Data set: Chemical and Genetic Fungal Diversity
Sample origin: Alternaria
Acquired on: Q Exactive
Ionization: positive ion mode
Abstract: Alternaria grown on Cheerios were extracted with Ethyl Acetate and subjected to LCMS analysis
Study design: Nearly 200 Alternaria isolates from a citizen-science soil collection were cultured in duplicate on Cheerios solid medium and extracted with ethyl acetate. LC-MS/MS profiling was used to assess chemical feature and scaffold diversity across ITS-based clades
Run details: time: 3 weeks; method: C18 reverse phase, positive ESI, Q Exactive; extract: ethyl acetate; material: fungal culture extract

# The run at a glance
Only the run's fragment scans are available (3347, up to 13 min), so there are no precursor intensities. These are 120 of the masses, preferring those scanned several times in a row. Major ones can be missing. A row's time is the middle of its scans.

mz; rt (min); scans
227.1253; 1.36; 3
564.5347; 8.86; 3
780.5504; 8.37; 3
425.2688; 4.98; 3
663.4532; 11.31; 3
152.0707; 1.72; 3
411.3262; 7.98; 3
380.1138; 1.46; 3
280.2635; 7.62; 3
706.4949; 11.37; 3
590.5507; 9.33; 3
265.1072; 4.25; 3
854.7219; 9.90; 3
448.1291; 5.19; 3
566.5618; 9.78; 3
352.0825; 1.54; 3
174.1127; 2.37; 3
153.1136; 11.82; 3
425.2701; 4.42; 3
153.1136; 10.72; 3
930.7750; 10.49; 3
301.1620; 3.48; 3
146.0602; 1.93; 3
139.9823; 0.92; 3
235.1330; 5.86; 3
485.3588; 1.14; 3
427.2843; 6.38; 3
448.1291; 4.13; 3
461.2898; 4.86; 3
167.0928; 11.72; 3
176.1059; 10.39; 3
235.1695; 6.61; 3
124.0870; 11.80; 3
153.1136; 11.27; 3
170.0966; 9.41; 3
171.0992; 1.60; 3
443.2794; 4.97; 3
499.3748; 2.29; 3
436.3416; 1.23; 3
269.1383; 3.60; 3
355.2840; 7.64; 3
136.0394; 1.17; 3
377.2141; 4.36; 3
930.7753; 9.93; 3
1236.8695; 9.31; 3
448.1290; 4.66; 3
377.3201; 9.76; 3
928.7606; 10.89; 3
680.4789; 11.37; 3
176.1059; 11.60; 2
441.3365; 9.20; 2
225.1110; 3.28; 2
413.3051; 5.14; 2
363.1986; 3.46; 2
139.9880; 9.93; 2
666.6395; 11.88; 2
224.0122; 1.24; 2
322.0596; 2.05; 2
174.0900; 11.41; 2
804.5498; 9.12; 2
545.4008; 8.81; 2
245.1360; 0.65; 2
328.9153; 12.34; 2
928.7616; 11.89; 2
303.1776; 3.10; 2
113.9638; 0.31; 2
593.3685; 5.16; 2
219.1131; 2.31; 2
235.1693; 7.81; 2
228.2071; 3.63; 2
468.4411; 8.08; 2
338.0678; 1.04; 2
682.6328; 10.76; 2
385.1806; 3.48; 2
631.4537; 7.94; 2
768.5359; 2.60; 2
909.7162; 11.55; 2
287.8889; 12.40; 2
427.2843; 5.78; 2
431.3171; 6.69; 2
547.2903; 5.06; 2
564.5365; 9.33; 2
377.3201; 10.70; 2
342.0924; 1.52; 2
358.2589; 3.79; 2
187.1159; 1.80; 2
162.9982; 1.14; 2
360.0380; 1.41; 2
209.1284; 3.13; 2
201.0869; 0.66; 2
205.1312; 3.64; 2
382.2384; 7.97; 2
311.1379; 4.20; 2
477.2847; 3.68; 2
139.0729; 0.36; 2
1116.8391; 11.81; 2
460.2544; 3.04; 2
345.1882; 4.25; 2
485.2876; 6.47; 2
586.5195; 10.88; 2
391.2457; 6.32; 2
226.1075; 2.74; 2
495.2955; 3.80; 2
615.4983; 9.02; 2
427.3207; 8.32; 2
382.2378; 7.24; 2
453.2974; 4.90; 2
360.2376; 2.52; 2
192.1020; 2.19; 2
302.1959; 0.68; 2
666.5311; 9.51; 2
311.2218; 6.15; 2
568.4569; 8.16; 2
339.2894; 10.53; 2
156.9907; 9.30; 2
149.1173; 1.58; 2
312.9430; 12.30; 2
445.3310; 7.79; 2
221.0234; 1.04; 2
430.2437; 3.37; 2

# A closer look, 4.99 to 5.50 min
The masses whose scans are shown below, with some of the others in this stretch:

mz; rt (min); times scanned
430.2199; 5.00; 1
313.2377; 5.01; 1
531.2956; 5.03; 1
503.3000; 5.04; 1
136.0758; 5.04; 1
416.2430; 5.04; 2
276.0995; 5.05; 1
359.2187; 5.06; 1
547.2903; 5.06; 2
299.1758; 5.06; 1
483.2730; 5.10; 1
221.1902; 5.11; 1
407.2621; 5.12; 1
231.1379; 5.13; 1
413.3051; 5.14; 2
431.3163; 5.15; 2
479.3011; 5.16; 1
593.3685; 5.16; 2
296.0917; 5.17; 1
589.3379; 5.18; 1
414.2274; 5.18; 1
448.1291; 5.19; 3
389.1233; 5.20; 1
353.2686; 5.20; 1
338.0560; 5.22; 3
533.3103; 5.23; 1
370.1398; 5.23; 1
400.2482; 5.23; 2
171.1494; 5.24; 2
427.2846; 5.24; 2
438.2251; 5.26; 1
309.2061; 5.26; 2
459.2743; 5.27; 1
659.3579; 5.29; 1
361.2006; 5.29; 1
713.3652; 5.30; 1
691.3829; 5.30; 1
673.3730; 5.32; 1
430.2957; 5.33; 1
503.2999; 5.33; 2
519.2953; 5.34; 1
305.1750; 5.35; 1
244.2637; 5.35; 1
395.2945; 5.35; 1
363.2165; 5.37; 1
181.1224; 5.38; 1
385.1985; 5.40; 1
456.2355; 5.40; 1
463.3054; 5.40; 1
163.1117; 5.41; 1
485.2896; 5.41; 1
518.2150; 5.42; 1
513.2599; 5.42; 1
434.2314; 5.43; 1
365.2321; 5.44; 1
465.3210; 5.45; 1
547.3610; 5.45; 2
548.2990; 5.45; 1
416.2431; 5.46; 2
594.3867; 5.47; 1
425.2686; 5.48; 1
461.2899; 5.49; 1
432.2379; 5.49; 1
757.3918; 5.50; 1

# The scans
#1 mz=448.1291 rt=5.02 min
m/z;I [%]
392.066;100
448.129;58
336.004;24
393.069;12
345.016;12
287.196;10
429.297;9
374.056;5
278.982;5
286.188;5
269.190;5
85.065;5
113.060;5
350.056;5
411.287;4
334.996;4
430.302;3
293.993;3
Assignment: Reads as metal adduct ion. Estimated probability 0.50.

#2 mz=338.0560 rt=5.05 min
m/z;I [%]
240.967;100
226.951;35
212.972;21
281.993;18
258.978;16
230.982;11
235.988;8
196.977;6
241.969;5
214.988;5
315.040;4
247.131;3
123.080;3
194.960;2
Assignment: Reads as inorganic or metal-containing ion. Estimated probability 0.80.

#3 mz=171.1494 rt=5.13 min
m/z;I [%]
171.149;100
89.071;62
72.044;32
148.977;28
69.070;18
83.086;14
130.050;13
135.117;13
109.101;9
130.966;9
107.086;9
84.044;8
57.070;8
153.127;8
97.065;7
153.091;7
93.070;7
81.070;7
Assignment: Likely formula C9H18N2O ([M+H]+, ion C9H19N2O+). Estimated probability 0.80.
Peaks: m/z 171.149 C9H19N2O+ (precursor) | m/z 109.101 C8H13+ | m/z 107.086 C8H11+ | m/z 97.065 C6H9O+ | m/z 93.070 C7H9+ | m/z 89.071 C3H9N2O+ | m/z 84.044 C4H6NO+ | m/z 83.086 C6H11+ | m/z 81.070 C6H9+ | m/z 72.044 C3H6NO+ | m/z 69.070 C5H9+ | m/z 57.070 C4H9+

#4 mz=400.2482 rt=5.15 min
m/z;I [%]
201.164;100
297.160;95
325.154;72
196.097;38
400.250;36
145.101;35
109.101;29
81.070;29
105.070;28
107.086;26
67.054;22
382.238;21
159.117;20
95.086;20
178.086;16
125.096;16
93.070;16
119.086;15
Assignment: Tentatively Altersetin, CC=CC=CC1C=CC2CC(C)CCC2C1(C)C(O)=C1C(=O)NC(C(C)O)C1=O or a related isomer (C24H33NO4, [M+H]+). Estimated probability 0.57.
Possible structures for C24H33NO4 [M+H]+ (probability): Altersetin, CC=CC=CC1C=CC2CC(C)CCC2C1(C)C(O)=C1C(=O)NC(C(C)O)C1=O: 34% | CC=CC=CC1C=CC2CC(C)CCC2C1(C)C(O)=C1C(=O)C(CO)N(C)C1=O: 18% | none of these: 48%
Peaks: m/z 400.250 C24H34NO4+ (precursor) | m/z 382.238 C24H32NO3+ | m/z 201.164 C15H21+ | m/z 196.097 C10H14NO3+ | m/z 178.086 C10H12NO2+ | m/z 159.117 C12H15+ | m/z 145.101 C11H13+ | m/z 125.096 C8H13O+ | m/z 119.086 C9H11+ | m/z 109.101 C8H13+ | m/z 107.086 C8H11+ | m/z 105.070 C8H9+ | m/z 95.086 C7H11+ | m/z 93.070 C7H9+ | m/z 81.070 C6H9+ | m/z 67.054 C5H7+

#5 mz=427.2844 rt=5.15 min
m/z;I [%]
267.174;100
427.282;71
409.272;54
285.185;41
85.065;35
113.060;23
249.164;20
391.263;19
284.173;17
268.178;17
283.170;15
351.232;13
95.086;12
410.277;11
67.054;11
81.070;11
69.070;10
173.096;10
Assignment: Composition C27H39O4+; not identified further. Estimated probability 0.99. Likely class: Steroids and steroid derivatives.
Peaks: m/z 427.282 C27H39O4+ (precursor) | m/z 391.263 C27H35O2+ | m/z 351.232 C24H31O2+ | m/z 285.185 C19H25O2+ | m/z 267.174 C19H23O+ | m/z 249.164 C19H21+ | m/z 173.096 C12H13O+ | m/z 113.060 C6H9O2+ | m/z 95.086 C7H11+ | m/z 85.065 C5H9O+ | m/z 81.070 C6H9+ | m/z 69.070 C5H9+ | m/z 67.054 C5H7+

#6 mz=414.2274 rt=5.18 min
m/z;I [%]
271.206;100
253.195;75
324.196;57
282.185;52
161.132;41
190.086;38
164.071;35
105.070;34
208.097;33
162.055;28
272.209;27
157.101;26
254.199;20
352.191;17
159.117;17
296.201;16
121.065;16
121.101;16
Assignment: Composition C24H32NO5+; not identified further. Estimated probability 0.95.
Peaks: m/z 352.191 C22H26NO3+ | m/z 324.196 C21H26NO2+ | m/z 296.201 C20H26NO+ | m/z 282.185 C19H24NO+ | m/z 271.206 C19H27O+ | m/z 253.195 C19H25+ | m/z 208.097 C11H14NO3+ | m/z 190.086 C11H12NO2+ | m/z 164.071 C9H10NO2+ | m/z 162.055 C9H8NO2+ | m/z 161.132 C12H17+ | m/z 159.117 C12H15+ | m/z 157.101 C12H13+ | m/z 121.065 C8H9O+ | m/z 105.070 C8H9+

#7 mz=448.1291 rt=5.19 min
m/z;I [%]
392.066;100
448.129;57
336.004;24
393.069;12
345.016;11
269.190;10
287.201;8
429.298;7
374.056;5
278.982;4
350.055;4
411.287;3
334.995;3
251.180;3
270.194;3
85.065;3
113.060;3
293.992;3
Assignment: Reads as metal adduct ion. Estimated probability 0.50.

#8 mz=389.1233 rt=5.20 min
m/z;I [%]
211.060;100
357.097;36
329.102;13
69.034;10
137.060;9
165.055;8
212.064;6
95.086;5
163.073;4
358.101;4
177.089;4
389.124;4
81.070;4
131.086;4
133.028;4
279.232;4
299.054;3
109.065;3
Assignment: Level 3: C20H20O8 | [M+H]+ | 3-O-methylfunicone or isomer | CC=Cc1occ(C(=O)c2c(OC)cc(OC)cc2C(=O)OC)c(=O)c1OC. Belongs to Organooxygen compounds.
Peaks: m/z 389.124 C20H21O8+ (precursor) | m/z 357.097 C19H17O7+ | m/z 329.102 C18H17O6+ | m/z 299.054 C16H11O6+ | m/z 211.060 C10H11O5+ | m/z 165.055 C9H9O3+ | m/z 137.060 C8H9O2+ | m/z 133.028 C8H5O2+ | m/z 109.065 C7H9O+ | m/z 69.034 C4H5O+

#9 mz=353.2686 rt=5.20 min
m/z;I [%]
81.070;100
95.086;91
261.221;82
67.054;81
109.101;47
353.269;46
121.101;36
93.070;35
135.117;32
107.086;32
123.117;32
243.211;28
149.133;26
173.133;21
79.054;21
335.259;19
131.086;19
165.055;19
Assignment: [M+H]+ of MG 18:3, C21H36O4. Estimated probability 0.93.
Peaks: m/z 353.269 C21H37O4+ (precursor) | m/z 335.259 C21H35O3+ | m/z 261.221 C18H29O+ | m/z 243.211 C18H27+ | m/z 173.133 C13H17+ | m/z 165.055 C9H9O3+ | m/z 149.133 C11H17+ | m/z 135.117 C10H15+ | m/z 131.086 C10H11+ | m/z 123.117 C9H15+ | m/z 109.101 C8H13+ | m/z 107.086 C8H11+ | m/z 95.086 C7H11+ | m/z 93.070 C7H9+ | m/z 81.070 C6H9+ | m/z 79.054 C6H7+ | m/z 67.054 C5H7+

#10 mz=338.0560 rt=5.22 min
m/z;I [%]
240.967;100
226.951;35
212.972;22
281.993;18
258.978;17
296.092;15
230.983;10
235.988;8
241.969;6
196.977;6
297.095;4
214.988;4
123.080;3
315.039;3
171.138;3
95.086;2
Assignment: Reads as inorganic or metal-containing ion. Estimated probability 0.80.

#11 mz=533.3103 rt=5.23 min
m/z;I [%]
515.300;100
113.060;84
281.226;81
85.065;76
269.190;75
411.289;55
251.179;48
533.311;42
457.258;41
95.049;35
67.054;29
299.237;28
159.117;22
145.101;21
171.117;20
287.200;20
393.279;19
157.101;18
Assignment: Composition C30H45O8+; not identified further. Estimated probability 0.99.
Peaks: m/z 533.311 C30H45O8+ (precursor) | m/z 515.300 C30H43O7+ | m/z 457.258 C27H37O6+ | m/z 411.289 C27H39O3+ | m/z 393.279 C27H37O2+ | m/z 299.237 C21H31O+ | m/z 287.200 C19H27O2+ | m/z 281.226 C21H29+ | m/z 269.190 C19H25O+ | m/z 251.179 C19H23+ | m/z 171.117 C13H15+ | m/z 159.117 C12H15+ | m/z 157.101 C12H13+ | m/z 145.101 C11H13+ | m/z 113.060 C6H9O2+ | m/z 95.049 C6H7O+ | m/z 85.065 C5H9O+ | m/z 67.054 C5H7+

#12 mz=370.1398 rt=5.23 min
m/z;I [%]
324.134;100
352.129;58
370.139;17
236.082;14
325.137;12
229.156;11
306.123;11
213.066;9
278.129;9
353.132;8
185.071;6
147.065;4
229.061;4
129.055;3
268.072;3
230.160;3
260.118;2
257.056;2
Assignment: Likely formula C19H19N3O5 ([M+H]+, ion C19H20N3O5+). Estimated probability 1.00.
Peaks: m/z 370.139 C19H20N3O5+ (precursor) | m/z 352.129 C19H18N3O4+ | m/z 324.134 C18H18N3O3+ | m/z 306.123 C18H16N3O2+ | m/z 278.129 C17H16N3O+ | m/z 236.082 C14H10N3O+ | m/z 213.066 C12H9N2O2+ | m/z 185.071 C11H9N2O+ | m/z 147.065 C6H11O4+

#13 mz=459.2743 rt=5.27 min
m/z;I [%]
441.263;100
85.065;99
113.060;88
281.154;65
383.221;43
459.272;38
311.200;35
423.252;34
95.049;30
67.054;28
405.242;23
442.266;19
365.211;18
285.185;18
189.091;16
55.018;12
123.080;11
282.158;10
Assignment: Composition C27H39O6+; not identified further. Estimated probability 1.00.
Peaks: m/z 459.272 C27H39O6+ (precursor) | m/z 441.263 C27H37O5+ | m/z 423.252 C27H35O4+ | m/z 405.242 C27H33O3+ | m/z 383.221 C24H31O4+ | m/z 365.211 C24H29O3+ | m/z 311.200 C21H27O2+ | m/z 285.185 C19H25O2+ | m/z 281.154 C19H21O2+ | m/z 189.091 C12H13O2+ | m/z 123.080 C8H11O+ | m/z 113.060 C6H9O2+ | m/z 95.049 C6H7O+ | m/z 85.065 C5H9O+ | m/z 67.054 C5H7+ | m/z 55.018 C3H3O+

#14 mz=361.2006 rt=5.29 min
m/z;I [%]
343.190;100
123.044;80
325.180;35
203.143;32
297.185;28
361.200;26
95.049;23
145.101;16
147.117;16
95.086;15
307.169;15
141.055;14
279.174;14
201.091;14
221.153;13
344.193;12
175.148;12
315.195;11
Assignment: Composition C21H29O5+; not identified further. Estimated probability 1.00. Likely class: Prenol lipids.
Peaks: m/z 361.200 C21H29O5+ (precursor) | m/z 343.190 C21H27O4+ | m/z 325.180 C21H25O3+ | m/z 315.195 C20H27O3+ | m/z 307.169 C21H23O2+ | m/z 297.185 C20H25O2+ | m/z 279.174 C20H23O+ | m/z 221.153 C14H21O2+ | m/z 203.143 C14H19O+ | m/z 201.091 C13H13O2+ | m/z 175.148 C13H19+ | m/z 147.117 C11H15+ | m/z 145.101 C11H13+ | m/z 141.055 C7H9O3+ | m/z 123.044 C7H7O2+ | m/z 95.086 C7H11+ | m/z 95.049 C6H7O+

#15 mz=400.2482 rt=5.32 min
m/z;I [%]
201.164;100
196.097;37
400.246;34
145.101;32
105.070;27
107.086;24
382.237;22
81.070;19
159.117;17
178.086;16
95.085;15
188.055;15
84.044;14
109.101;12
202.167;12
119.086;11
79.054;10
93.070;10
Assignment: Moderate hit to Altersetin, CC=CC=CC1C=CC2CC(C)CCC2C1(C)C(O)=C1C(=O)C(C(C)O)N=C1O; C24H33NO4 as [M+H]+. The formula is firmer than the structure. The isomer CC=CC=CC1C=CC2CC(C)CCC2C1(C)C(=O)c1c(O)[nH]c(C(C)O)c1O fits about as well. Belongs to Pyrrolines.
Peaks: m/z 400.246 C24H34NO4+ (precursor) | m/z 382.237 C24H32NO3+ | m/z 201.164 C15H21+ | m/z 196.097 C10H14NO3+ | m/z 178.086 C10H12NO2+ | m/z 159.117 C12H15+ | m/z 145.101 C11H13+ | m/z 119.086 C9H11+ | m/z 109.101 C8H13+ | m/z 107.086 C8H11+ | m/z 105.070 C8H9+ | m/z 95.085 C7H11+ | m/z 93.070 C7H9+ | m/z 84.044 C4H6NO+ | m/z 81.070 C6H9+ | m/z 79.054 C6H7+

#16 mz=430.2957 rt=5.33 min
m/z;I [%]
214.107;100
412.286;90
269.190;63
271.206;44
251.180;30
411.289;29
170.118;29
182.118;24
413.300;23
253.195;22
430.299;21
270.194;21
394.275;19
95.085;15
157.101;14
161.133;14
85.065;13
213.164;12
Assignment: Composition C26H40NO4+; not identified further. Estimated probability 1.00.
Peaks: m/z 430.299 C26H40NO4+ (precursor) | m/z 412.286 C26H38NO3+ | m/z 394.275 C26H36NO2+ | m/z 271.206 C19H27O+ | m/z 269.190 C19H25O+ | m/z 253.195 C19H25+ | m/z 251.180 C19H23+ | m/z 214.107 C10H16NO4+ | m/z 213.164 C16H21+ | m/z 182.118 C10H16NO2+ | m/z 170.118 C9H16NO2+ | m/z 161.133 C12H17+ | m/z 157.101 C12H13+ | m/z 95.085 C7H11+ | m/z 85.065 C5H9O+

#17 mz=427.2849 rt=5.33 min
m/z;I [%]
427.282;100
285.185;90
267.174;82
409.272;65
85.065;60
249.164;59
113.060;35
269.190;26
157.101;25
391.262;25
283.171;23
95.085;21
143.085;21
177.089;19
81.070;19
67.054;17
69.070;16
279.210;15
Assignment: Small ions: 157.101 C12H13+, 143.085 C11H11+, 113.060 C6H9O2+, 95.085 C7H11+, 85.065 C5H9O+, 81.070 C6H9+, 69.070 C5H9+, 67.054 C5H7+.

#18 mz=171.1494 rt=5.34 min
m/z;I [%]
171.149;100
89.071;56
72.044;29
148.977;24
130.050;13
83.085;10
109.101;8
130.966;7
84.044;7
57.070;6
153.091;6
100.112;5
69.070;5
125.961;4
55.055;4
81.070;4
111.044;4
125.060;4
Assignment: Best ion formula, uncertain: C9H19N2O+. Estimated probability 0.66.
Possible structures for C9H18N2O [M+H]+ (probability): 3-Cyclohexyl-1,1-dimethylurea, CN(C)C(=O)NC1CCCCC1: 38% | none of these: 62%
Peaks: m/z 171.149 C9H19N2O+ (precursor) | m/z 109.101 C8H13+ | m/z 100.112 C6H14N+ | m/z 89.071 C3H9N2O+ | m/z 84.044 C4H6NO+ | m/z 83.085 C6H11+ | m/z 81.070 C6H9+ | m/z 72.044 C3H6NO+ | m/z 69.070 C5H9+ | m/z 57.070 C4H9+ | m/z 55.055 C4H7+

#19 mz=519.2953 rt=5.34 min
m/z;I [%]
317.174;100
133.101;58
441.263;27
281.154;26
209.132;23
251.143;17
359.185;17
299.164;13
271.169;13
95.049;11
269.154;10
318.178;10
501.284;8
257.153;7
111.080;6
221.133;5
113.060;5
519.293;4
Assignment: Composition C29H43O8+; not identified further. Estimated probability 0.99. Likely class: Steroids and steroid derivatives.
Peaks: m/z 519.293 C29H43O8+ (precursor) | m/z 501.284 C29H41O7+ | m/z 441.263 C27H37O5+ | m/z 359.185 C21H27O5+ | m/z 317.174 C19H25O4+ | m/z 299.164 C19H23O3+ | m/z 281.154 C19H21O2+ | m/z 271.169 C18H23O2+ | m/z 269.154 C18H21O2+ | m/z 257.153 C17H21O2+ | m/z 251.143 C18H19O+ | m/z 221.133 C17H17+ | m/z 209.132 C16H17+ | m/z 133.101 C10H13+ | m/z 113.060 C6H9O2+ | m/z 111.080 C7H11O+ | m/z 95.049 C6H7O+

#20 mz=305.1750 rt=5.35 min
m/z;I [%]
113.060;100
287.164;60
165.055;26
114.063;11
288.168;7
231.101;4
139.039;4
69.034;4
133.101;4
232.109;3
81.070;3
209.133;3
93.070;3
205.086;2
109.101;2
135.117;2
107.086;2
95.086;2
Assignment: Composition C18H25O4+; not identified further. Estimated probability 1.00.
Peaks: m/z 287.164 C18H23O3+ | m/z 231.101 C14H15O3+ | m/z 165.055 C9H9O3+ | m/z 113.060 C6H9O2+

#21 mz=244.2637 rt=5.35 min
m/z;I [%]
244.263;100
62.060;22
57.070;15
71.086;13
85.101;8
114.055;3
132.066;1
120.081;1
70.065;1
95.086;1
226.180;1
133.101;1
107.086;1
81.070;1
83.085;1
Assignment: Likely formula C15H33NO ([M+H]+, ion C15H34NO+). Estimated probability 0.98.
Possible structures for C15H33NO [M+H]+ (probability): 2-(tridecan-2-ylamino)ethanol, CCCCCCCCCCCC(C)NCCO: 16% | none of these: 84%
Peaks: m/z 244.263 C15H34NO+ (precursor) | m/z 85.101 C6H13+ | m/z 71.086 C5H11+ | m/z 70.065 C4H8N+ | m/z 62.060 C2H8NO+ | m/z 57.070 C4H9+

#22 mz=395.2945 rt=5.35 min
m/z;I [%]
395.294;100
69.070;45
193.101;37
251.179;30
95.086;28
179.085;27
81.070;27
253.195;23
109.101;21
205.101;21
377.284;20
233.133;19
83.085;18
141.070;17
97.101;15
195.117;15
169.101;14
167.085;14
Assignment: Best ion formula, uncertain: C27H39O2+. Estimated probability 0.88.
Peaks: m/z 395.294 C27H39O2+ (precursor) | m/z 377.284 C27H37O+ | m/z 253.195 C19H25+ | m/z 251.179 C19H23+ | m/z 205.101 C16H13+ | m/z 195.117 C15H15+ | m/z 193.101 C15H13+ | m/z 179.085 C14H11+ | m/z 169.101 C13H13+ | m/z 167.085 C13H11+ | m/z 141.070 C11H9+ | m/z 109.101 C8H13+ | m/z 97.101 C7H13+ | m/z 95.086 C7H11+ | m/z 83.085 C6H11+ | m/z 81.070 C6H9+ | m/z 69.070 C5H9+

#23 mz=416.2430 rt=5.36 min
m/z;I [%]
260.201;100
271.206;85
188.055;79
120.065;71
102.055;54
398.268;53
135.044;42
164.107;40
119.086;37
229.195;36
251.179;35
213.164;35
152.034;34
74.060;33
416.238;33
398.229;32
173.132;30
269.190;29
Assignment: Likely formula C24H33NO5 ([M+H]+, ion C24H34NO5+). Estimated probability 0.83.
Peaks: m/z 271.206 C19H27O+ | m/z 269.190 C19H25O+ | m/z 260.201 C17H26NO+ | m/z 251.179 C19H23+ | m/z 229.195 C17H25+ | m/z 213.164 C16H21+ | m/z 188.055 C7H10NO5+ | m/z 173.132 C13H17+ | m/z 164.107 C10H14NO+ | m/z 152.034 C7H6NO3+ | m/z 135.044 C8H7O2+ | m/z 120.065 C4H10NO3+ | m/z 119.086 C9H11+ | m/z 102.055 C4H8NO2+ | m/z 74.060 C3H8NO+

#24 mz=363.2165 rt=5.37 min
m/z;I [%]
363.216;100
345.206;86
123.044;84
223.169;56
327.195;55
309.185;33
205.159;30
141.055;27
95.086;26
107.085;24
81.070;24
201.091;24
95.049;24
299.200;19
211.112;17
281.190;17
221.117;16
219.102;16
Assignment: Likely formula C21H30O5 ([M+H]+, ion C21H31O5+). Estimated probability 0.97. Likely class: Prenol lipids.
Possible structures for C21H30O5 [M+H]+ (probability): Tricycloalternarene K, CC(CCCC(C)C1=CCC2(C)OC3=C(CC12)C(=O)CCC3O)C(=O)O: 8% | CC(CCCC(C)C1=CCC2(C)OC3=C(CC12)C(=O)C(O)CC3)C(=O)O: 4% | CC(C=O)=CCCC(C)C1=CCC(C)(O)C1CC1=C(O)CCC(O)C1=O: 3% | none of these: 85%
Peaks: m/z 363.216 C21H31O5+ (precursor) | m/z 345.206 C21H29O4+ | m/z 327.195 C21H27O3+ | m/z 309.185 C21H25O2+ | m/z 299.200 C20H27O2+ | m/z 281.190 C20H25O+ | m/z 223.169 C14H23O2+ | m/z 221.117 C13H17O3+ | m/z 219.102 C13H15O3+ | m/z 205.159 C14H21O+ | m/z 201.091 C13H13O2+ | m/z 141.055 C7H9O3+ | m/z 123.044 C7H7O2+ | m/z 107.085 C8H11+ | m/z 95.086 C7H11+ | m/z 95.049 C6H7O+ | m/z 81.070 C6H9+

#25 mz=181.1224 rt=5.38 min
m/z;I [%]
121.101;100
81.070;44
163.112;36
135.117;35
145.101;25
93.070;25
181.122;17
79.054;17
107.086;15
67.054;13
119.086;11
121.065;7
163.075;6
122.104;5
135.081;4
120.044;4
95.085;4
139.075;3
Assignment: Likely formula C11H16O2 ([M+H]+, ion C11H17O2+). Estimated probability 0.83.
Peaks: m/z 181.122 C11H17O2+ (precursor) | m/z 163.112 C11H15O+ | m/z 145.101 C11H13+ | m/z 135.117 C10H15+ | m/z 135.081 C9H11O+ | m/z 121.065 C8H9O+ | m/z 119.086 C9H11+ | m/z 107.086 C8H11+ | m/z 93.070 C7H9+ | m/z 81.070 C6H9+ | m/z 79.054 C6H7+ | m/z 67.054 C5H7+

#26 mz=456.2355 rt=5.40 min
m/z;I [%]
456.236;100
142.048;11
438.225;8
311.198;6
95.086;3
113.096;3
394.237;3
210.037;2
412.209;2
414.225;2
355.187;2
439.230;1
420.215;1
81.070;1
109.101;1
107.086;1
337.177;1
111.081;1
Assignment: Likely formula C24H35NO6 ([M+Na]+, ion C24H35NNaO6+). Estimated probability 0.93.
Peaks: m/z 456.236 C24H35NNaO6+ (precursor) | m/z 438.225 C24H33NNaO5+ | m/z 414.225 C22H33NNaO5+ | m/z 412.209 C22H31NNaO5+ | m/z 355.187 C20H28NaO4+ | m/z 337.177 C20H26NaO3+ | m/z 311.198 C19H28NaO2+ | m/z 210.037 C7H9NNaO5+ | m/z 142.048 C4H9NNaO3+ | m/z 113.096 C7H13O+ | m/z 111.081 C7H11O+ | m/z 109.101 C8H13+ | m/z 107.086 C8H11+ | m/z 95.086 C7H11+ | m/z 81.070 C6H9+

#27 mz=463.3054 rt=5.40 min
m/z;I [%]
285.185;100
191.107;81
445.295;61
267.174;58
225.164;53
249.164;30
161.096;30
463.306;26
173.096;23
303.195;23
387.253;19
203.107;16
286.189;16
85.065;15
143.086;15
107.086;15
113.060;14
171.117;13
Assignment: Composition C27H43O6+; not identified further. Estimated probability 1.00. Likely class: Steroids and steroid derivatives.
Peaks: m/z 463.306 C27H43O6+ (precursor) | m/z 445.295 C27H41O5+ | m/z 387.253 C24H35O4+ | m/z 303.195 C19H27O3+ | m/z 285.185 C19H25O2+ | m/z 249.164 C19H21+ | m/z 225.164 C17H21+ | m/z 203.107 C13H15O2+ | m/z 191.107 C12H15O2+ | m/z 173.096 C12H13O+ | m/z 171.117 C13H15+ | m/z 161.096 C11H13O+ | m/z 143.086 C11H11+ | m/z 113.060 C6H9O2+ | m/z 107.086 C8H11+ | m/z 85.065 C5H9O+

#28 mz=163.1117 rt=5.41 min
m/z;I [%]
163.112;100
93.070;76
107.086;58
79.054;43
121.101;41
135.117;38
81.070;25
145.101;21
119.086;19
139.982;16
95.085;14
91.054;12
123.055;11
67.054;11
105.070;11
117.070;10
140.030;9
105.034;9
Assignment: Appears at about the same time as scan 25, and the two masses fit one molecule, C11H16O2, as [M+H]+ there and [M+H-H2O]+ here. So this ion is probably C11H15O+.
Peaks: m/z 163.112 C11H15O+ (precursor) | m/z 145.101 C11H13+ | m/z 135.117 C10H15+ | m/z 119.086 C9H11+ | m/z 117.070 C9H9+ | m/z 107.086 C8H11+ | m/z 105.070 C8H9+ | m/z 105.034 C7H5O+ | m/z 95.085 C7H11+ | m/z 93.070 C7H9+ | m/z 91.054 C7H7+ | m/z 81.070 C6H9+ | m/z 79.054 C6H7+ | m/z 67.054 C5H7+

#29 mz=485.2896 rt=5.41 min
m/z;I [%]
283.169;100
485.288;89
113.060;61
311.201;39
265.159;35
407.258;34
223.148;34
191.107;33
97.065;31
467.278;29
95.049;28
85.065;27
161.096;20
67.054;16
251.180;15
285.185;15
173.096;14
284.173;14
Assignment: Best ion formula, uncertain: C29H41O6+. Estimated probability 0.76.
Peaks: m/z 485.288 C29H41O6+ (precursor) | m/z 467.278 C29H39O5+ | m/z 407.258 C27H35O3+ | m/z 311.201 C21H27O2+ | m/z 285.185 C19H25O2+ | m/z 283.169 C19H23O2+ | m/z 265.159 C19H21O+ | m/z 251.180 C19H23+ | m/z 223.148 C17H19+ | m/z 191.107 C12H15O2+ | m/z 173.096 C12H13O+ | m/z 161.096 C11H13O+ | m/z 113.060 C6H9O2+ | m/z 97.065 C6H9O+ | m/z 95.049 C6H7O+ | m/z 85.065 C5H9O+ | m/z 67.054 C5H7+

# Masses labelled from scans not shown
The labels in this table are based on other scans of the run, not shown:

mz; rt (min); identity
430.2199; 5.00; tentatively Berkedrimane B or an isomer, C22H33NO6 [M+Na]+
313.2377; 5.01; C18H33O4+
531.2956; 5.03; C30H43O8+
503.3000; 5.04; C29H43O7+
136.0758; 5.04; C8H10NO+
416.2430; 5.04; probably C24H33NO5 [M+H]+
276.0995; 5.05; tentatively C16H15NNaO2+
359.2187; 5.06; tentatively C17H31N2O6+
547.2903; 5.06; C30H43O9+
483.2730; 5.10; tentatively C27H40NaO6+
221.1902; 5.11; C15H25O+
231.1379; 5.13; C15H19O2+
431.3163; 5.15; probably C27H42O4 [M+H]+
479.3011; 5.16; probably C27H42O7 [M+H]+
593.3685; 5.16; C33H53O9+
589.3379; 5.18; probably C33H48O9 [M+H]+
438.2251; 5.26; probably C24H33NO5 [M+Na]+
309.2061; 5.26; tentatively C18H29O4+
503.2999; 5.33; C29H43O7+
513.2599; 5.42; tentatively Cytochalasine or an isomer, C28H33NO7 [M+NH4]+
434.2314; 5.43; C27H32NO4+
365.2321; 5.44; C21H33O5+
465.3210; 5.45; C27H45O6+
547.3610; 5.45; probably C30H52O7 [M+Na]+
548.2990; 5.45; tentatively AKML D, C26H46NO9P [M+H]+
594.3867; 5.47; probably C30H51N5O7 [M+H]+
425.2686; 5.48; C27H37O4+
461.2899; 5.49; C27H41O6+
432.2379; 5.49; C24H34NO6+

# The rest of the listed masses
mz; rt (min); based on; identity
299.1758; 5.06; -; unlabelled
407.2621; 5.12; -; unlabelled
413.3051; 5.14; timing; probably [M+H-H2O]+ of the molecule that gives 431.3163 (C27H42O4)
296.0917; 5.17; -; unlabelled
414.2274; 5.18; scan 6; C24H32NO5+
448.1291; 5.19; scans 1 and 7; probably a metal adduct ion
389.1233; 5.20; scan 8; tentatively 3-O-methylfunicone or an isomer, C20H20O8 [M+H]+
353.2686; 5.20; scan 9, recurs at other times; MG 18:3, C21H36O4 [M+H]+ (perhaps background, or a peak's tail)
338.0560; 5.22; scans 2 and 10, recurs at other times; probably an inorganic or metal-containing ion (perhaps background, or a peak's tail)
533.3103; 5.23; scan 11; C30H45O8+
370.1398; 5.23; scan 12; probably C19H19N3O5 [M+H]+
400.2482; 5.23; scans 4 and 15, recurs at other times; tentatively Altersetin or an isomer, C24H33NO4 [M+H]+ (perhaps background, or a peak's tail)
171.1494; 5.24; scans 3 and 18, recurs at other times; probably C9H18N2O [M+H]+ (perhaps background, or a peak's tail)
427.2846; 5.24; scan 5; C27H39O4+
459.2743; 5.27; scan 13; C27H39O6+
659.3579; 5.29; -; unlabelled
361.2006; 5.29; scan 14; C21H29O5+
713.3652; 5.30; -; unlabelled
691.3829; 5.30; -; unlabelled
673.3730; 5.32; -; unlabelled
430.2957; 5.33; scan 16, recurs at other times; C26H40NO4+ (perhaps background, or a peak's tail)
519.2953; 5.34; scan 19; C29H43O8+
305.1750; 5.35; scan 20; C18H25O4+
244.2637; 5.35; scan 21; probably C15H33NO [M+H]+
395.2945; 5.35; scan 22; tentatively C27H39O2+
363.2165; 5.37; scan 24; probably C21H30O5 [M+H]+
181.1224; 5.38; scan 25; probably C11H16O2 [M+H]+
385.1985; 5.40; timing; probably [M+Na]+ of the molecule that gives 363.2165 (C21H30O5)
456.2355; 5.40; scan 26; probably C24H35NO6 [M+Na]+
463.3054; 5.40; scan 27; C27H43O6+
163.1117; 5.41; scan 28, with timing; probably [M+H-H2O]+ of the molecule that gives 181.1224 (C11H16O2)
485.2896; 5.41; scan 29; tentatively C29H41O6+
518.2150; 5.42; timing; probably [M+Na]+ of the molecule that gives 513.2599 (tentatively Cytochalasine or an isomer)
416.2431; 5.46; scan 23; probably C24H33NO5 [M+H]+
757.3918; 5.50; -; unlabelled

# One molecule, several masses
- At 5.15 min, 2 masses probably come from one molecule, C27H42O4: 431.3163 [M+H]+ and 413.3051 [M+H-H2O]+.
- At 5.37 min, 2 masses probably come from one molecule, C21H30O5: 363.2165 [M+H]+ and 385.1985 [M+Na]+.
- At 5.38 min, 2 masses probably come from one molecule, C11H16O2: 181.1224 [M+H]+ and 163.1117 [M+H-H2O]+.
- At 5.42 min, 2 masses probably come from one molecule, tentatively Cytochalasine or an isomer (C28H33NO7): 513.2599 [M+NH4]+ and 518.2150 [M+Na]+.